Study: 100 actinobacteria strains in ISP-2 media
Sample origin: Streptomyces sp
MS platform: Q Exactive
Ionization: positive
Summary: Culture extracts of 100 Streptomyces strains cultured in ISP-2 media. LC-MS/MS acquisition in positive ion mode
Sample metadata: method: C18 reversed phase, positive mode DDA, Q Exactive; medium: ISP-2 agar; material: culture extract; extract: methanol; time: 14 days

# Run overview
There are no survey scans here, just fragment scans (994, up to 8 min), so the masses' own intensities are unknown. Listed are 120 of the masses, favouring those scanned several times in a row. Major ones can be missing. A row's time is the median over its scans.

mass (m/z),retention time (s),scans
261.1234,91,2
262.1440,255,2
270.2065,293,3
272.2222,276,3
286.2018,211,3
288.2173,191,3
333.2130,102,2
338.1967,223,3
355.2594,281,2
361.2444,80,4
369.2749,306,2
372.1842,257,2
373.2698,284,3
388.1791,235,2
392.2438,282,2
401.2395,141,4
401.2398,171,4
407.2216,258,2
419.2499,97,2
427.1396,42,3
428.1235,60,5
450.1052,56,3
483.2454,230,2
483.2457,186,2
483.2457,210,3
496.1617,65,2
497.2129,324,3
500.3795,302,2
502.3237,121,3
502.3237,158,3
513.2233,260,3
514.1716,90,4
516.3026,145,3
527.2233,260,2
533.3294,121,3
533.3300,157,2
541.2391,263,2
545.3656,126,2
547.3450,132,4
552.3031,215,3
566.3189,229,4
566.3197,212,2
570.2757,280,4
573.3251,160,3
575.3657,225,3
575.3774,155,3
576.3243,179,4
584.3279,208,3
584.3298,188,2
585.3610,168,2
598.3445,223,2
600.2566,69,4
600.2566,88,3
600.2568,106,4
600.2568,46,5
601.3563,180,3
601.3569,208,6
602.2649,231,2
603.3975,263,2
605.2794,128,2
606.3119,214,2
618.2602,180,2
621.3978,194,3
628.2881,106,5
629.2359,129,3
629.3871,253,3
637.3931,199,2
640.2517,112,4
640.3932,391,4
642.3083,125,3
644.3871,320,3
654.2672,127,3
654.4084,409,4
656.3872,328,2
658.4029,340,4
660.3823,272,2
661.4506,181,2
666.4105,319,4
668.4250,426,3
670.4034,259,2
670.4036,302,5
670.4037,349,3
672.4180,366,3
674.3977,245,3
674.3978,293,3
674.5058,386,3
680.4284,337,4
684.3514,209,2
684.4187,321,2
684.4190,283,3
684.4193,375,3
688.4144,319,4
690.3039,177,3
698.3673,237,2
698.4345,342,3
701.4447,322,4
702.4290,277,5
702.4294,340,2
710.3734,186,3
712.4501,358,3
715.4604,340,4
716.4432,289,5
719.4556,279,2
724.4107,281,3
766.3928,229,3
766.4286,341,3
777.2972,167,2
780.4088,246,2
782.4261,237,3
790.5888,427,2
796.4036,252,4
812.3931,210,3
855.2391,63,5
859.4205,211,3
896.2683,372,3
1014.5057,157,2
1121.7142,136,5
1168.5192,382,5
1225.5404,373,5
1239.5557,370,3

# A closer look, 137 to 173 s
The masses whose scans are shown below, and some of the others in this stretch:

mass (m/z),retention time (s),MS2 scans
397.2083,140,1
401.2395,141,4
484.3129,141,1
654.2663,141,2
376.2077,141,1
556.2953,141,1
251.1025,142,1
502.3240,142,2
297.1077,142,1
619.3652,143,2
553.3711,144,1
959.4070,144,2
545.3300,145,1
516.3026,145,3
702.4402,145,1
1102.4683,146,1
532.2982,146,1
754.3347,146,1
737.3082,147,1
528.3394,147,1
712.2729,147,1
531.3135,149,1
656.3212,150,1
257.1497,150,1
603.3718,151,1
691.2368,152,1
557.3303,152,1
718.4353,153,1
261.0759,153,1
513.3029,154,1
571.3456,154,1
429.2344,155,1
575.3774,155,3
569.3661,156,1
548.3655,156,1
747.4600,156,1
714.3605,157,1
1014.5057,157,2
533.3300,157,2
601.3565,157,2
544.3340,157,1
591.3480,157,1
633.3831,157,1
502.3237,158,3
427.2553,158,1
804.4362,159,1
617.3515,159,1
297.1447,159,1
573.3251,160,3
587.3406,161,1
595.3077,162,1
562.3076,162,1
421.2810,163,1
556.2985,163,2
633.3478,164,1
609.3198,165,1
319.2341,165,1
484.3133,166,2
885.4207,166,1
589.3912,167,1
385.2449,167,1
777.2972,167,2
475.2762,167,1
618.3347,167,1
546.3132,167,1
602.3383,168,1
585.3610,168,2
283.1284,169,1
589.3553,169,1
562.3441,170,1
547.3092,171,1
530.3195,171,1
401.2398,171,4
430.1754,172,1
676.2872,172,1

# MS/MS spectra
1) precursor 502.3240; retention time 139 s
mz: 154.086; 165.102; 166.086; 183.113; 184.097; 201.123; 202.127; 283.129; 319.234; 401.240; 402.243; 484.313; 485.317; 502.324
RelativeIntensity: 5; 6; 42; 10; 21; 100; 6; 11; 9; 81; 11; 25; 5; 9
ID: [M+H]+ of C23H43N5O7, probably NCCCCCN(O)C(=O)CCC(=O)NCCCCCN(O)C(=O)CCC(=O)NCCCCC=O. Likely class: Fatty Acyls.
Fragment ions: m/z 502.324 precursor; m/z 484.313 C23H42N5O6+ (H2O lost); m/z 401.240 C18H33N4O6+ (piece *C(=O)CCC(=O)N(O)CCCCCNC(=O)CCC(=O)N(O)CCCCCN); m/z 319.234 C14H31N4O4+ (piece *N(O)CCCCCNC(=O)CCC(=O)N(O)CCCCCN); m/z 283.129 C13H19N2O5+; m/z 184.097 C9H14NO3+ (piece *C(=O)CCC(=O)NCCCCC=O); m/z 183.113 C9H15N2O2+; m/z 166.086 C9H12NO2+; m/z 165.102 C9H13N2O+; m/z 154.086 C8H12NO2+
Possible structures for C23H43N5O7 [M+H]+ (probability): NCCCCCN(O)C(=O)CCC(=O)NCCCCCN(O)C(=O)CCC(=O)NCCCCC=O: 71%; other: 29%

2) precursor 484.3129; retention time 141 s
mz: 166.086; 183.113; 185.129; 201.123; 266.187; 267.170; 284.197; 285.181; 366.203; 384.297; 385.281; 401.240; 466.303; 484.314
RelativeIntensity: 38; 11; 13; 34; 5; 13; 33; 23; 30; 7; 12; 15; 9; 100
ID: Comes out with scan 1, and together they fit one molecule, C23H43N5O7, as [M+H]+ there and [M+H-H2O]+ here. The ion is then C23H42N5O6+.
Fragment ions: m/z 484.314 precursor; m/z 466.303 C23H40N5O5+ (H2O lost); m/z 401.240 C18H33N4O6+ (C5H9N lost); m/z 385.281 C19H37N4O4+ (C4H5NO2 lost); m/z 384.297 C19H38N5O3+; m/z 366.203 C18H28N3O5+; m/z 285.181 C14H25N2O4+; m/z 284.197 C14H26N3O3+; m/z 267.170 C14H23N2O3+; m/z 266.187 C14H24N3O2+; m/z 185.129 C9H17N2O2+; m/z 183.113 C9H15N2O2+; m/z 166.086 C9H12NO2+
Possible structures for C23H41N5O6 [M+H]+ (probability): O=C1CCCCNC(=O)CCC(=O)N(O)CCCCCNC(=O)CCC(=O)NCCCCCN1 (in silico): 13%; O=C1CCCCNC(=O)CCC(=O)NCCCCCN(O)C(=O)CCC(=O)NCCCCCN1 (in silico): 5%; other: 82%

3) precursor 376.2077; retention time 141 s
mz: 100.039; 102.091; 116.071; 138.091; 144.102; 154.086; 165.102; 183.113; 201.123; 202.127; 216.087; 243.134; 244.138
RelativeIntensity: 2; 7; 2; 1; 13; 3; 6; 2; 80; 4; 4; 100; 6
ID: C16H30N3O7+; most likely C16H29N3O7 as [M+H]+. No structure assigned.
Fragment ions: m/z 243.134 C11H19N2O4+; m/z 165.102 C9H13N2O+; m/z 144.102 C7H14NO2+; m/z 102.091 C5H12NO+
Possible structures for C16H29N3O7 [M+H]+ (probability): CC(=O)N(O)CCCCCNC(=O)CCC(=O)N(O)CCCCC(=O)O (in silico): 22%; other: 78%

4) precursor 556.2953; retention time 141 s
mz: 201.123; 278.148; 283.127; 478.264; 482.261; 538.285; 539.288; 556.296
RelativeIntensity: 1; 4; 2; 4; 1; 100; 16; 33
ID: Precursor loses H2O to 538.285.

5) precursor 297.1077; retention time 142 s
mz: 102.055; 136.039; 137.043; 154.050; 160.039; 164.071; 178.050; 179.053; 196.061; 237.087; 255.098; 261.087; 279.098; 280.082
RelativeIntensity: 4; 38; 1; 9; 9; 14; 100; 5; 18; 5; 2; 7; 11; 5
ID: C13H17N2O6+; most likely C13H16N2O6 as [M+H]+. No structure assigned. Likely class: Benzene and substituted derivatives.
Fragment ions: m/z 280.082 C13H14NO6+ (NH3 lost); m/z 279.098 C13H15N2O5+ (H2O lost); m/z 261.087 C13H13N2O4+ (2 H2O lost); m/z 237.087 C11H13N2O4+ (C2H4O2 lost); m/z 196.061 C9H10NO4+; m/z 178.050 C9H8NO3+; m/z 164.071 C9H10NO2+; m/z 160.039 C9H6NO2+; m/z 154.050 C7H8NO3+; m/z 136.039 C7H6NO2+
Possible structures for C13H16N2O6 [M+H]+ (probability): CC(=O)Nc1cccc(C(=O)NC(C(=O)O)C(C)O)c1O (in silico): 12%; other: 88%

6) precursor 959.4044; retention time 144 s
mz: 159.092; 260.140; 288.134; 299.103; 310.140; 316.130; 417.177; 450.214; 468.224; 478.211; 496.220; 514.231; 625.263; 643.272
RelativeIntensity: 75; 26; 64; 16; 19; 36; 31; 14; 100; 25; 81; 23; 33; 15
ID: Small ions: 159.092 C10H11N2+. Often a marker: 159.092 (tryptophan immonium); isomers are possible.

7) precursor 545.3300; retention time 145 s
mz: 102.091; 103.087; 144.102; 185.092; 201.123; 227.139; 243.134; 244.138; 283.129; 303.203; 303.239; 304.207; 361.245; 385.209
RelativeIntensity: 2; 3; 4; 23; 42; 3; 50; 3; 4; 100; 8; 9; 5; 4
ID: C24H45N6O8+; most likely C24H44N6O8 as [M+H]+. No structure assigned. Likely class: Fatty Acyls.
Fragment ions: m/z 385.209 C17H29N4O6+; m/z 361.245 C16H33N4O5+; m/z 303.239 C14H31N4O3+; m/z 303.203 C13H27N4O4+; m/z 283.129 C13H19N2O5+; m/z 243.134 C11H19N2O4+; m/z 185.092 C8H13N2O3+
Possible structures for C24H44N6O8 [M+H]+ (probability): CC(=O)N(O)CCCCCNC(=O)CCC(=O)N(O)CCCCCNC(=O)CCC(=O)N(O)CC=CCN: 38%; CC(=O)N(O)CCCCCNC(=O)CCC(=O)N(O)CC=CCCNC(=O)CCC(=O)N(O)CCCCN: 5%; other: 57%

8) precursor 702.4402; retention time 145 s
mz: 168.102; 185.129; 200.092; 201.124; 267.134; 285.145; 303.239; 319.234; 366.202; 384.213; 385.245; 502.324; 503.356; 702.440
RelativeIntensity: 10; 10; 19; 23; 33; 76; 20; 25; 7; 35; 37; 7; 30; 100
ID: Small ions: 168.102 C9H14NO2+.

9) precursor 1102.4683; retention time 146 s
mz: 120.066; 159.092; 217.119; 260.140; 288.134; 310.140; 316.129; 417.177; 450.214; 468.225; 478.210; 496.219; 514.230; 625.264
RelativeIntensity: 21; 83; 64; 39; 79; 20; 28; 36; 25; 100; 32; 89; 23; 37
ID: Small ions: 159.092 C10H11N2+, 120.066 C4H10NO3+. Often a marker: 159.092 (tryptophan immonium); isomers are possible.

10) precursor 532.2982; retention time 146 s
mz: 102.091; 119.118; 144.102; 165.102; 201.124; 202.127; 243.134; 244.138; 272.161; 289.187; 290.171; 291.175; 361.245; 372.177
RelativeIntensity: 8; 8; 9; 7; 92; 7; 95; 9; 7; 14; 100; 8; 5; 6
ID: Best ion formula, uncertain: C23H42N5O9+.
Fragment ions: m/z 372.177 C16H26N3O7+; m/z 361.245 C16H33N4O5+; m/z 290.171 C12H24N3O5+; m/z 289.187 C12H25N4O4+; m/z 272.161 C12H22N3O4+; m/z 243.134 C11H19N2O4+; m/z 165.102 C9H13N2O+; m/z 144.102 C7H14NO2+; m/z 119.118 C5H15N2O+; m/z 102.091 C5H12NO+

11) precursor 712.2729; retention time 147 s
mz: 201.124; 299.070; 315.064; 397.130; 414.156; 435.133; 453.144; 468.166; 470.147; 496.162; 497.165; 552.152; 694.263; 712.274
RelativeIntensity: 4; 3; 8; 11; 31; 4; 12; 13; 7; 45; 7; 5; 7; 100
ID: Formula only (level 4): C33H38FN7O10, [M+H]+.
Fragment ions: m/z 712.274 precursor; m/z 694.263 C33H37FN7O9+ (H2O lost); m/z 552.152 C26H23FN5O8+

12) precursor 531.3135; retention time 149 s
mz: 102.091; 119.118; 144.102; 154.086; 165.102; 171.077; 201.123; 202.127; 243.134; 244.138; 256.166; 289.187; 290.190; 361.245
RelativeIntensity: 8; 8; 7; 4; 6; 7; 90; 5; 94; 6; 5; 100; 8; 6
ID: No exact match. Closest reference: deferoxamine, CC(=O)N(O)CCCCCNC(=O)CCC(=O)N(O)CCCCCNC(=O)CCC(=O)N(O)CCCCCN ([M+H]+ 561.3606), shifted by -30.0470 (-C2H6). Formula C23H42N6O8, [M+H]+. Treat the relationship as a lead only.
Fragment ions: m/z 361.245 C16H33N4O5+; m/z 289.187 C12H25N4O4+; m/z 243.134 C11H19N2O4+; m/z 171.077 C7H11N2O3+; m/z 165.102 C9H13N2O+; m/z 154.086 C8H12NO2+; m/z 144.102 C7H14NO2+; m/z 119.118 C5H15N2O+; m/z 102.091 C5H12NO+

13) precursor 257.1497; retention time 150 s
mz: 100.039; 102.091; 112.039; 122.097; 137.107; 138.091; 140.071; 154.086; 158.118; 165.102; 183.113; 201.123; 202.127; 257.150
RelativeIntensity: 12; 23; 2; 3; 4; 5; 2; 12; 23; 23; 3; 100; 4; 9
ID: The ion is C12H21N2O4+.
Fragment ions: m/z 257.150 precursor; m/z 165.102 C9H13N2O+ (C3H8O3 lost); m/z 158.118 C8H16NO2+ (C4H5NO2 lost); m/z 154.086 C8H12NO2+; m/z 138.091 C8H12NO+; m/z 137.107 C8H13N2+; m/z 102.091 C5H12NO+; m/z 100.039 C4H6NO2+

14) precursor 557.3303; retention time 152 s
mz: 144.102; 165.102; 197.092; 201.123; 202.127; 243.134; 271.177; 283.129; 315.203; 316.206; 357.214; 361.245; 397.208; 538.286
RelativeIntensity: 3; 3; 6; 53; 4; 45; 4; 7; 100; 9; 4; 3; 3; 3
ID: Level 3: related to the [M+H]+ ion of deferoxamine, CC(=O)N(O)CCCCCNC(=O)CCC(=O)N(O)CCCCCNC(=O)CCC(=O)N(O)CCCCCN, with -H4 (-4.0313 Da). Likely C25H44N6O8, observed as [M+H]+. The formula is firmer than the structure.
Fragment ions: m/z 397.208 C18H29N4O6+; m/z 361.245 C16H33N4O5+; m/z 357.214 C16H29N4O5+; m/z 315.203 C14H27N4O4+; m/z 283.129 C13H19N2O5+; m/z 243.134 C11H19N2O4+; m/z 197.092 C9H13N2O3+; m/z 165.102 C9H13N2O+; m/z 144.102 C7H14NO2+

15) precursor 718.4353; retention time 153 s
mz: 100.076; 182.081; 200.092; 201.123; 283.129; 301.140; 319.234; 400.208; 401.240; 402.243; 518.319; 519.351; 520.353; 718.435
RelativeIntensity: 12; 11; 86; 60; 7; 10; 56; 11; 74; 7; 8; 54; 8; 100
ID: C32H60N7O11+; most likely C32H59N7O11 as [M+H]+. No structure assigned.
Fragment ions: m/z 718.435 precursor; m/z 519.351 C23H47N6O7+; m/z 518.319 C23H44N5O8+; m/z 400.208 C18H30N3O7+; m/z 319.234 C14H31N4O4+; m/z 301.140 C13H21N2O6+; m/z 283.129 C13H19N2O5+; m/z 200.092 C9H14NO4+; m/z 182.081 C9H12NO3+; m/z 100.076 C5H10NO+

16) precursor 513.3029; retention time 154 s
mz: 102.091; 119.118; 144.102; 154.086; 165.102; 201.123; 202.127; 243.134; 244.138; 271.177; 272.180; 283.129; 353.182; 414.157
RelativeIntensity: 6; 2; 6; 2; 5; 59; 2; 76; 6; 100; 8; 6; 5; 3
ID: The ion is C23H41N6O7+. Another ion of the same compound would help confirm this.
Fragment ions: m/z 353.182 C16H25N4O5+; m/z 283.129 C13H19N2O5+; m/z 271.177 C12H23N4O3+; m/z 243.134 C11H19N2O4+; m/z 165.102 C9H13N2O+; m/z 144.102 C7H14NO2+; m/z 102.091 C5H12NO+

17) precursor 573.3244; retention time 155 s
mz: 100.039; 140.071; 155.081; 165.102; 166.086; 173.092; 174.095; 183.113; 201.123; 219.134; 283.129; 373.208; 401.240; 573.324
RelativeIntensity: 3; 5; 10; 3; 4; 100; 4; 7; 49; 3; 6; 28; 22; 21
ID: C25H45N6O9+; most likely C25H44N6O9 as [M+H]+. No structure assigned. Likely class: Macrolactams.
Fragment ions: m/z 573.324 precursor; m/z 401.240 C18H33N4O6+; m/z 373.208 C16H29N4O6+; m/z 283.129 C13H19N2O5+; m/z 183.113 C9H15N2O2+; m/z 173.092 C7H13N2O3+; m/z 166.086 C9H12NO2+; m/z 155.081 C7H11N2O2+; m/z 140.071 C7H10NO2+
Possible structures for C25H44N6O9 [M+H]+ (probability): O=C1CCC(=O)N(O)CCCCCNC(=O)CCC(=O)N(O)CCCCNC(=O)CCC(=O)N(O)CCCCN1: 18%; O=C1CCC(=O)N(O)CCCCCNC(=O)CCC(=O)N(O)CCCNC(=O)CCC(=O)N(O)CCCCCN1 (in silico): 7%; other: 75%

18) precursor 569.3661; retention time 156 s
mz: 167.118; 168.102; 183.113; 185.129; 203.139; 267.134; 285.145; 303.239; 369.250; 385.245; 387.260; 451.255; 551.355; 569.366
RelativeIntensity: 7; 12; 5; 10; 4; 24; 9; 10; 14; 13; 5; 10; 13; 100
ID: C27H49N6O7+; most likely C27H48N6O7 as [M+H]+. No structure assigned.
Fragment ions: m/z 569.366 precursor; m/z 551.355 C27H47N6O6+ (H2O lost); m/z 451.255 C22H35N4O6+; m/z 387.260 C18H35N4O5+; m/z 385.245 C18H33N4O5+; m/z 369.250 C18H33N4O4+; m/z 303.239 C14H31N4O3+; m/z 285.145 C13H21N2O5+; m/z 267.134 C13H19N2O4+; m/z 203.139 C9H19N2O3+; m/z 185.129 C9H17N2O2+; m/z 183.113 C9H15N2O2+; m/z 168.102 C9H14NO2+; m/z 167.118 C9H15N2O+

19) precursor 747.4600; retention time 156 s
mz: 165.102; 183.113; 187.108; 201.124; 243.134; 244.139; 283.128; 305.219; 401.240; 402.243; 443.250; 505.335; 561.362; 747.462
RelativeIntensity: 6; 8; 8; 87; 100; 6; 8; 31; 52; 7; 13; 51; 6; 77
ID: C33H63N8O11+; most likely C33H62N8O11 as [M+H]+. No structure assigned.
Fragment ions: m/z 747.462 precursor; m/z 505.335 C22H45N6O7+; m/z 305.219 C13H29N4O4+; m/z 283.128 C13H19N2O5+; m/z 243.134 C11H19N2O4+; m/z 187.108 C8H15N2O3+; m/z 183.113 C9H15N2O2+; m/z 165.102 C9H13N2O+
Possible structures for C33H62N8O11 [M+H]+ (probability): CC(=O)NCCCCCN(O)C(=O)NCCCCCN(O)C(=O)CCC(=O)NCCCCCN(O)C(=O)CCC(=O)NCCCCCN(O)C(C)=O: 10%; CC(=O)N(O)CCCCCNC(=O)CCC(=O)N(O)CCCCCNC(=O)CCC(=O)N(O)CCCCCNC(=O)CCC(=O)N(O)CCCCN (in silico): 8%; other: 82%

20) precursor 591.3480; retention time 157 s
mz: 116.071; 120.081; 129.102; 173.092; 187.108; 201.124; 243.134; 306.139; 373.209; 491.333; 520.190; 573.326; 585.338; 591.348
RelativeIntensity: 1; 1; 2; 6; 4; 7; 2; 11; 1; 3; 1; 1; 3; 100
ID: Comes out with scan 18, and together they fit one molecule, C27H48N6O7, as [M+H]+ there and [M+Na]+ here. The ion is then C27H48N6NaO7+.
Fragment ions: m/z 591.348 precursor; m/z 491.333 C23H44N6NaO4+; m/z 306.139 C8H21N5NaO6+; m/z 243.134 C11H19N2O4+; m/z 187.108 C8H15N2O3+; m/z 173.092 C7H13N2O3+; m/z 129.102 C6H13N2O+; m/z 120.081 C8H10N+; m/z 116.071 C5H10NO2+

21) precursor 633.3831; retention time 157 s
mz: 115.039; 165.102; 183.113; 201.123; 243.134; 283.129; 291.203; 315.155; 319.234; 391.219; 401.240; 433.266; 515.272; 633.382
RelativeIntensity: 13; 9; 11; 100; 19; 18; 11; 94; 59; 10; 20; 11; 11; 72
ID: C28H53N6O10+; most likely C28H52N6O10 as [M+H]+. No structure assigned. Likely class: Fatty Acyls.
Fragment ions: m/z 633.382 precursor; m/z 515.272 C23H39N4O9+; m/z 433.266 C19H37N4O7+; m/z 401.240 C18H33N4O6+; m/z 391.219 C16H31N4O7+; m/z 319.234 C14H31N4O4+; m/z 315.155 C14H23N2O6+; m/z 291.203 C12H27N4O4+; m/z 283.129 C13H19N2O5+; m/z 243.134 C11H19N2O4+; m/z 183.113 C9H15N2O2+; m/z 165.102 C9H13N2O+; m/z 115.039 C5H7O3+

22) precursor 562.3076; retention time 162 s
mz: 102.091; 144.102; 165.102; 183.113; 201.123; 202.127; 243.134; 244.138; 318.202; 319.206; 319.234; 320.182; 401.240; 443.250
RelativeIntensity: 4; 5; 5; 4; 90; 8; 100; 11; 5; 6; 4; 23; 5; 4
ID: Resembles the [M+H]+ spectrum of MFO-1 (CC(=O)N(O)CCCCCN=C(O)CCC(=O)N(O)CCCCCN=C(O)CCC(=O)N(O)CCCCC(=O)O, m/z 576.3239); the precursor differs by -CH2. That gives C24H43N5O10 ([M+H]+). Treat the relationship as a lead only.
Fragment ions: m/z 443.250 C20H35N4O7+; m/z 320.182 C13H26N3O6+; m/z 243.134 C11H19N2O4+; m/z 183.113 C9H15N2O2+; m/z 165.102 C9H13N2O+; m/z 144.102 C7H14NO2+; m/z 102.091 C5H12NO+

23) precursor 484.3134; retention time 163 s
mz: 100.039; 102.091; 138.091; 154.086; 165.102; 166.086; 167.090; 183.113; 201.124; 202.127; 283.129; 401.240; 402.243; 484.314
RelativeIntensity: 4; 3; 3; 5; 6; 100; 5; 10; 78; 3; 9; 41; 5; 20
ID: Best ion formula, uncertain: C23H42N5O6+. Possibly formed in the source.
Fragment ions: m/z 484.314 precursor; m/z 401.240 C18H33N4O6+ (C5H9N lost); m/z 283.129 C13H19N2O5+; m/z 183.113 C9H15N2O2+; m/z 166.086 C9H12NO2+; m/z 165.102 C9H13N2O+; m/z 154.086 C8H12NO2+; m/z 100.039 C4H6NO2+

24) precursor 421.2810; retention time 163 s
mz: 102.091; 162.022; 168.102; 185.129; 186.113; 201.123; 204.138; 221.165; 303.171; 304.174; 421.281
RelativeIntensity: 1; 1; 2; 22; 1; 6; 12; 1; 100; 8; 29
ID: C22H37N4O4+; most likely C22H36N4O4 as [M+H]+. No structure assigned. Likely class: Benzene and substituted derivatives.
Fragment ions: m/z 421.281 precursor; m/z 303.171 C17H23N2O3+; m/z 204.138 C13H18NO+; m/z 185.129 C9H17N2O2+
Possible structures for C22H36N4O4 [M+H]+ (probability): NCCCCCN(O)C(=O)CCC(=O)NCCCCCNC(=O)Cc1ccccc1 (in silico): 20%; other: 80%

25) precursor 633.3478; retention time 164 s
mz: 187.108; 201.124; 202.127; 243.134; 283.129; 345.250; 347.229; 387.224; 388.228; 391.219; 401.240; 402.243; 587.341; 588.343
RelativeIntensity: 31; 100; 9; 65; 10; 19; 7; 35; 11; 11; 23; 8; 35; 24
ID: Unassigned.

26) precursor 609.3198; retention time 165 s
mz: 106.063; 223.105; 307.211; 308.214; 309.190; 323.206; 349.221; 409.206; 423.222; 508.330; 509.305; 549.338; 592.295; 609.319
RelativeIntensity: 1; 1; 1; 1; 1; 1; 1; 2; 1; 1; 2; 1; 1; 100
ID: [M+Na]+ of C26H46N6O9: desmethylenylnocardamine, O=C1CCC(=O)N(O)CCCCCNC(=O)CCC(=O)N(O)CCCCNC(=O)CCC(=O)N(O)CCCCCN1. Likely class: Macrolactams.
Fragment ions: m/z 609.319 precursor; m/z 592.295 C26H43N5NaO9+ (NH3 lost); m/z 509.305 C22H42N6NaO6+; m/z 423.222 C18H32N4NaO6+; m/z 409.206 C17H30N4NaO6+; m/z 308.214 C22H28O+•; m/z 223.105 C9H16N2NaO3+; m/z 106.063 C5H9NNa+
Possible structures for C26H46N6O9 [M+Na]+ (probability): desmethylenylnocardamine, O=C1CCC(=O)N(O)CCCCCNC(=O)CCC(=O)N(O)CCCCNC(=O)CCC(=O)N(O)CCCCCN1: 98%; other: 2%

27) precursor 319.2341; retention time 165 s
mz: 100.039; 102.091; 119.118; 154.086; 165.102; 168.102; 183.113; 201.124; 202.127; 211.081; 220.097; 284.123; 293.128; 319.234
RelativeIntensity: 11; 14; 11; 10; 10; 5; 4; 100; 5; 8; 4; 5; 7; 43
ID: C14H31N4O4+; most likely C14H30N4O4 as [M+H]+. No structure assigned.
Fragment ions: m/z 319.234 precursor; m/z 168.102 C9H14NO2+; m/z 165.102 C9H13N2O+; m/z 154.086 C8H12NO2+; m/z 119.118 C5H15N2O+; m/z 102.091 C5H12NO+; m/z 100.039 C4H6NO2+
Possible structures for C14H30N4O4 [M+H]+ (probability): NCCCCCN(O)C(=O)CCC(=O)NCCCCCNO (in silico): 15%; NCCCCCN(O)C(=O)CCC(=O)N(O)CCCCCN (in silico): 6%; other: 79%

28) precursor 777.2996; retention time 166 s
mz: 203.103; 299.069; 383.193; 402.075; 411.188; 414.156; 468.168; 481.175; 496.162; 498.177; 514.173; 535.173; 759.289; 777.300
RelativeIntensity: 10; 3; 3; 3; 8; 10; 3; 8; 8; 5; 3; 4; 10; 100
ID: Precursor loses H2O to 759.289.

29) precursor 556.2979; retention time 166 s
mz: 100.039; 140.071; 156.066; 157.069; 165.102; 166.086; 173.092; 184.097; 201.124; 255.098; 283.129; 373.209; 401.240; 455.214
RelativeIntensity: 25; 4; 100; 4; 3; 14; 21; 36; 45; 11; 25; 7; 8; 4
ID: The ion is C25H42N5O9+. Another ion of the same compound would help confirm this.
Fragment ions: m/z 455.214 C20H31N4O8+; m/z 401.240 C18H33N4O6+; m/z 373.209 C16H29N4O6+; m/z 283.129 C13H19N2O5+; m/z 255.098 C11H15N2O5+; m/z 184.097 C9H14NO3+; m/z 173.092 C7H13N2O3+; m/z 166.086 C9H12NO2+; m/z 156.066 C7H10NO3+; m/z 100.039 C4H6NO2+

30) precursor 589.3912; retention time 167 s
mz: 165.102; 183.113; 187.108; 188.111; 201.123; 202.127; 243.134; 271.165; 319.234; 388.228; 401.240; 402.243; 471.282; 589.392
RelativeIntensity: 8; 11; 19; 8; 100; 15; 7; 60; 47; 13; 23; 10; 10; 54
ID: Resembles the [M+H]+ spectrum of deferoxamine (CC(=O)N(O)CCCCCNC(=O)CCC(=O)N(O)CCCCCNC(=O)CCC(=O)N(O)CCCCCN, m/z 561.3606); the precursor differs by +C2H4. Ion C27H53N6O8+, neutral C27H52N6O8. The formula is firmer than the structure.
Fragment ions: m/z 589.392 precursor; m/z 401.240 C18H33N4O6+; m/z 319.234 C14H31N4O4+; m/z 271.165 C13H23N2O4+; m/z 243.134 C11H19N2O4+; m/z 183.113 C9H15N2O2+; m/z 165.102 C9H13N2O+

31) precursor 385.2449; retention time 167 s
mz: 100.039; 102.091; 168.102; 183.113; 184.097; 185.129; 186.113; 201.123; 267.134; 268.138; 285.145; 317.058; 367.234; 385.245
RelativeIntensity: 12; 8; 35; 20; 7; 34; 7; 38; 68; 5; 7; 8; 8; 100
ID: The ion is C18H33N4O5+. Possibly formed in the source.
Fragment ions: m/z 385.245 precursor; m/z 367.234 C18H31N4O4+ (H2O lost); m/z 285.145 C13H21N2O5+; m/z 267.134 C13H19N2O4+; m/z 186.113 C9H16NO3+; m/z 185.129 C9H17N2O2+; m/z 184.097 C9H14NO3+; m/z 183.113 C9H15N2O2+; m/z 168.102 C9H14NO2+; m/z 102.091 C5H12NO+; m/z 100.039 C4H6NO2+

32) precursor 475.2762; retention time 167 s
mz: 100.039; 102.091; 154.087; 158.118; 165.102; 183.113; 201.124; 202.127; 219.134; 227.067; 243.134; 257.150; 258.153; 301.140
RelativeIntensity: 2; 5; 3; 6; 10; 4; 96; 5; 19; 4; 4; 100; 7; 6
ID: C21H39N4O8+; most likely C21H38N4O8 as [M+H]+. No structure assigned. Likely class: Fatty Acyls.
Fragment ions: m/z 301.140 C13H21N2O6+; m/z 257.150 C12H21N2O4+; m/z 219.134 C9H19N2O4+; m/z 165.102 C9H13N2O+; m/z 158.118 C8H16NO2+; m/z 102.091 C5H12NO+
Possible structures for C21H38N4O8 [M+H]+ (probability): CCC(=O)N(O)CCCCCNC(=O)CCC(=O)N(O)CCCCCNC(=O)CCC(=O)O (in silico): 13%; CCC(=O)NCCCCCN(O)C(=O)CCC(=O)NCCCCCN(O)C(=O)CCC(=O)O (in silico): 3%; other: 84%

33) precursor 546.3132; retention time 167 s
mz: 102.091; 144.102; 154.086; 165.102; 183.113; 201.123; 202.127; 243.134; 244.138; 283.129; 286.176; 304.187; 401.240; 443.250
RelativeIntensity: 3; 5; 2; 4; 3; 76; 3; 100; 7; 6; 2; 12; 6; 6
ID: C24H44N5O9+; most likely C24H43N5O9 as [M+H]+. No structure assigned. Likely class: Fatty Acyls.
Fragment ions: m/z 443.250 C20H35N4O7+; m/z 401.240 C18H33N4O6+; m/z 304.187 C13H26N3O5+; m/z 283.129 C13H19N2O5+; m/z 243.134 C11H19N2O4+; m/z 165.102 C9H13N2O+; m/z 144.102 C7H14NO2+
Possible structures for C24H43N5O9 [M+H]+ (probability): CC(=O)N(O)CCCCCNC(=O)CCC(=O)N(O)CCCCCNC(=O)CCC(=O)N(O)CCCC=O (in silico): 16%; CC(=O)N(O)CCCCCNC(=O)CCC(=O)N(O)CCCCCNC(=O)CCC(=O)NCCCC(=O)O (in silico): 4%; other: 80%

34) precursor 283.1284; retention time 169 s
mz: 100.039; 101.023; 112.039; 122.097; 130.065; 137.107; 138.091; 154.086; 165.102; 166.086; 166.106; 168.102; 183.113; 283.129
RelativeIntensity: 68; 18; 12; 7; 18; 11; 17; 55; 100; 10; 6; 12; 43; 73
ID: The ion is C13H19N2O5+. Possibly formed in the source.
Fragment ions: m/z 283.129 precursor; m/z 183.113 C9H15N2O2+; m/z 168.102 C9H14NO2+; m/z 166.086 C9H12NO2+; m/z 165.102 C9H13N2O+; m/z 154.086 C8H12NO2+; m/z 138.091 C8H12NO+; m/z 137.107 C8H13N2+; m/z 130.065 C9H8N+; m/z 122.097 C8H12N+; m/z 112.039 C5H6NO2+; m/z 101.023 C4H5O3+; m/z 100.039 C4H6NO2+

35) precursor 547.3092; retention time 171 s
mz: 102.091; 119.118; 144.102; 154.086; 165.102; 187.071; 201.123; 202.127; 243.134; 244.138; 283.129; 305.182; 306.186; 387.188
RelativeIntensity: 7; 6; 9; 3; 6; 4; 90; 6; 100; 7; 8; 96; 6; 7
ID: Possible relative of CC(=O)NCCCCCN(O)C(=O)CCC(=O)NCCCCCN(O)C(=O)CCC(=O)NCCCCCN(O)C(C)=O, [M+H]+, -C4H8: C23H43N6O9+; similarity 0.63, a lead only. Formula candidates: C23H43N6O9+ 0.32. Small ions: 165.102 C9H13N2O+, 144.102 C7H14NO2+, 119.118 C5H15N2O+, 102.091 C5H12NO+.

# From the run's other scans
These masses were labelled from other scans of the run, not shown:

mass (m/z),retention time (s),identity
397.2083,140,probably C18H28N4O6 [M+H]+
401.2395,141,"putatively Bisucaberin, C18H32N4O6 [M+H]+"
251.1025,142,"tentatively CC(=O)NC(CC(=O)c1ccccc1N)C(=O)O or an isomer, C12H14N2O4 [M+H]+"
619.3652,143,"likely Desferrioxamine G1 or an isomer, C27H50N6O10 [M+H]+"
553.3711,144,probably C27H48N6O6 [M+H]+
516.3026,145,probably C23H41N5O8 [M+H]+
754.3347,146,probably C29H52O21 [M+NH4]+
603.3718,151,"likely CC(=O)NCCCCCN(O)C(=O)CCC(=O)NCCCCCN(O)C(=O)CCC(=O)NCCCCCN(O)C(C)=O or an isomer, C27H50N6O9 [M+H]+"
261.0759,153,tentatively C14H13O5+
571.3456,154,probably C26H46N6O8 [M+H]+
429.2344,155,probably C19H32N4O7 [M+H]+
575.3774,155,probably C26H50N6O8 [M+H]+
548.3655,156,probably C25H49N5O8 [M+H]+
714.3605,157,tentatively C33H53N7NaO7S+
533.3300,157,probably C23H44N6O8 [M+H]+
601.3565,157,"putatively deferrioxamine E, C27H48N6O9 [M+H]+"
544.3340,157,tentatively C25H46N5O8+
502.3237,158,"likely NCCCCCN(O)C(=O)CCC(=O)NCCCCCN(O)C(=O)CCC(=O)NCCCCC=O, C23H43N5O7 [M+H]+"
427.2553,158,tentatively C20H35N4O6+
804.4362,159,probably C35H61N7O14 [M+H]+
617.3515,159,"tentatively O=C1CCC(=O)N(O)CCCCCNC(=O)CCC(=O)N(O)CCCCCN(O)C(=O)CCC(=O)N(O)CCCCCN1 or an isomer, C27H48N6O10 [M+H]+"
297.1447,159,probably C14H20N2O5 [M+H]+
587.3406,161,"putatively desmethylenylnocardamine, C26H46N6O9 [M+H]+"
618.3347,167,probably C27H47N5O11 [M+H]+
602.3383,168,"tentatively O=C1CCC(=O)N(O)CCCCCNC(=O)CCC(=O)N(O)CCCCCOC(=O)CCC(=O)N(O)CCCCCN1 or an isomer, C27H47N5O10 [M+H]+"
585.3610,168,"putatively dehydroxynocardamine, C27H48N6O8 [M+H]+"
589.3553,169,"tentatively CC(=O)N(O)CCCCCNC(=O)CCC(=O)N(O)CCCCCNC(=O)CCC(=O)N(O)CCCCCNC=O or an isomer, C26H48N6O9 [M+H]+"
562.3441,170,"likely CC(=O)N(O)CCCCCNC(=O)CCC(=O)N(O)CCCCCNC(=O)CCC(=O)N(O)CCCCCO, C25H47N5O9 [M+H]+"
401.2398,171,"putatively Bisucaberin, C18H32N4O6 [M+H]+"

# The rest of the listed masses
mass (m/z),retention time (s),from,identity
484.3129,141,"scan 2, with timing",probably [M+H-H2O]+ of the molecule that gives 502.3240 (C23H43N5O7)
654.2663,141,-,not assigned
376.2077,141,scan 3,probably C16H29N3O7 [M+H]+
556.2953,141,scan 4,not assigned
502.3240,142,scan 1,"likely NCCCCCN(O)C(=O)CCC(=O)NCCCCCN(O)C(=O)CCC(=O)NCCCCC=O, C23H43N5O7 [M+H]+"
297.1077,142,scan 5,probably C13H16N2O6 [M+H]+
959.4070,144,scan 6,not assigned
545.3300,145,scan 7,probably C24H44N6O8 [M+H]+
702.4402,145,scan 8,not assigned
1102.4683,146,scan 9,not assigned
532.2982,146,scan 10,tentatively C23H42N5O9+
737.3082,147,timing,probably [M+H]+ of the molecule that gives 754.3347 (C29H52O21)
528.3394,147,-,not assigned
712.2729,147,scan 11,probably C33H38FN7O10 [M+H]+
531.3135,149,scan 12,probably C23H42N6O8 [M+H]+
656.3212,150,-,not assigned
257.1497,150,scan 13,C12H21N2O4+
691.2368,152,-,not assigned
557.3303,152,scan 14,probably C25H44N6O8 [M+H]+
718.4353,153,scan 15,probably C32H59N7O11 [M+H]+
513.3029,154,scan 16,probably C23H41N6O7+
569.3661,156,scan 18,probably C27H48N6O7 [M+H]+
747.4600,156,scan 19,probably C33H62N8O11 [M+H]+
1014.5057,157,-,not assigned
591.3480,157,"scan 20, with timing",probably [M+Na]+ of the molecule that gives 569.3661 (C27H48N6O7)
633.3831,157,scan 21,probably C28H52N6O10 [M+H]+
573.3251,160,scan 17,probably C25H44N6O9 [M+H]+
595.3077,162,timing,probably [M+Na]+ of the molecule that gives 573.3251 (C25H44N6O9)
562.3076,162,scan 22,probably C24H43N5O10 [M+H]+
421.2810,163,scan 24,probably C22H36N4O4 [M+H]+
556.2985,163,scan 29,probably C25H42N5O9+
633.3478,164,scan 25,not assigned
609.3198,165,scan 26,"desmethylenylnocardamine, C26H46N6O9 [M+Na]+"
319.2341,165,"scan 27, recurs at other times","probably C14H30N4O4 [M+H]+ (perhaps background, or a peak's tail)"
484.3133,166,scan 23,tentatively C23H42N5O6+
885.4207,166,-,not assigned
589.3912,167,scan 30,probably C27H52N6O8 [M+H]+
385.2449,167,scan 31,C18H33N4O5+
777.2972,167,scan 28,not assigned
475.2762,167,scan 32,probably C21H38N4O8 [M+H]+
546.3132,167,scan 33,probably C24H43N5O9 [M+H]+
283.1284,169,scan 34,C13H19N2O5+
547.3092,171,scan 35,not assigned
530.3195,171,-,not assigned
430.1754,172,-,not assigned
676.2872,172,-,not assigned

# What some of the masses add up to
- At 142 s, 2 masses probably come from one molecule, likely NCCCCCN(O)C(=O)CCC(=O)NCCCCCN(O)C(=O)CCC(=O)NCCCCC=O (C23H43N5O7): 502.3240 [M+H]+ and 484.3129 [M+H-H2O]+.
- At 146 s, 2 masses probably come from one molecule, C29H52O21: 754.3347 [M+NH4]+ and 737.3082 [M+H]+.
- At 156 s, 2 masses probably come from one molecule, C27H48N6O7: 569.3661 [M+H]+ and 591.3480 [M+Na]+.
- At 160 s, 2 masses probably come from one molecule, C25H44N6O9: 573.3251 [M+H]+ and 595.3077 [M+Na]+.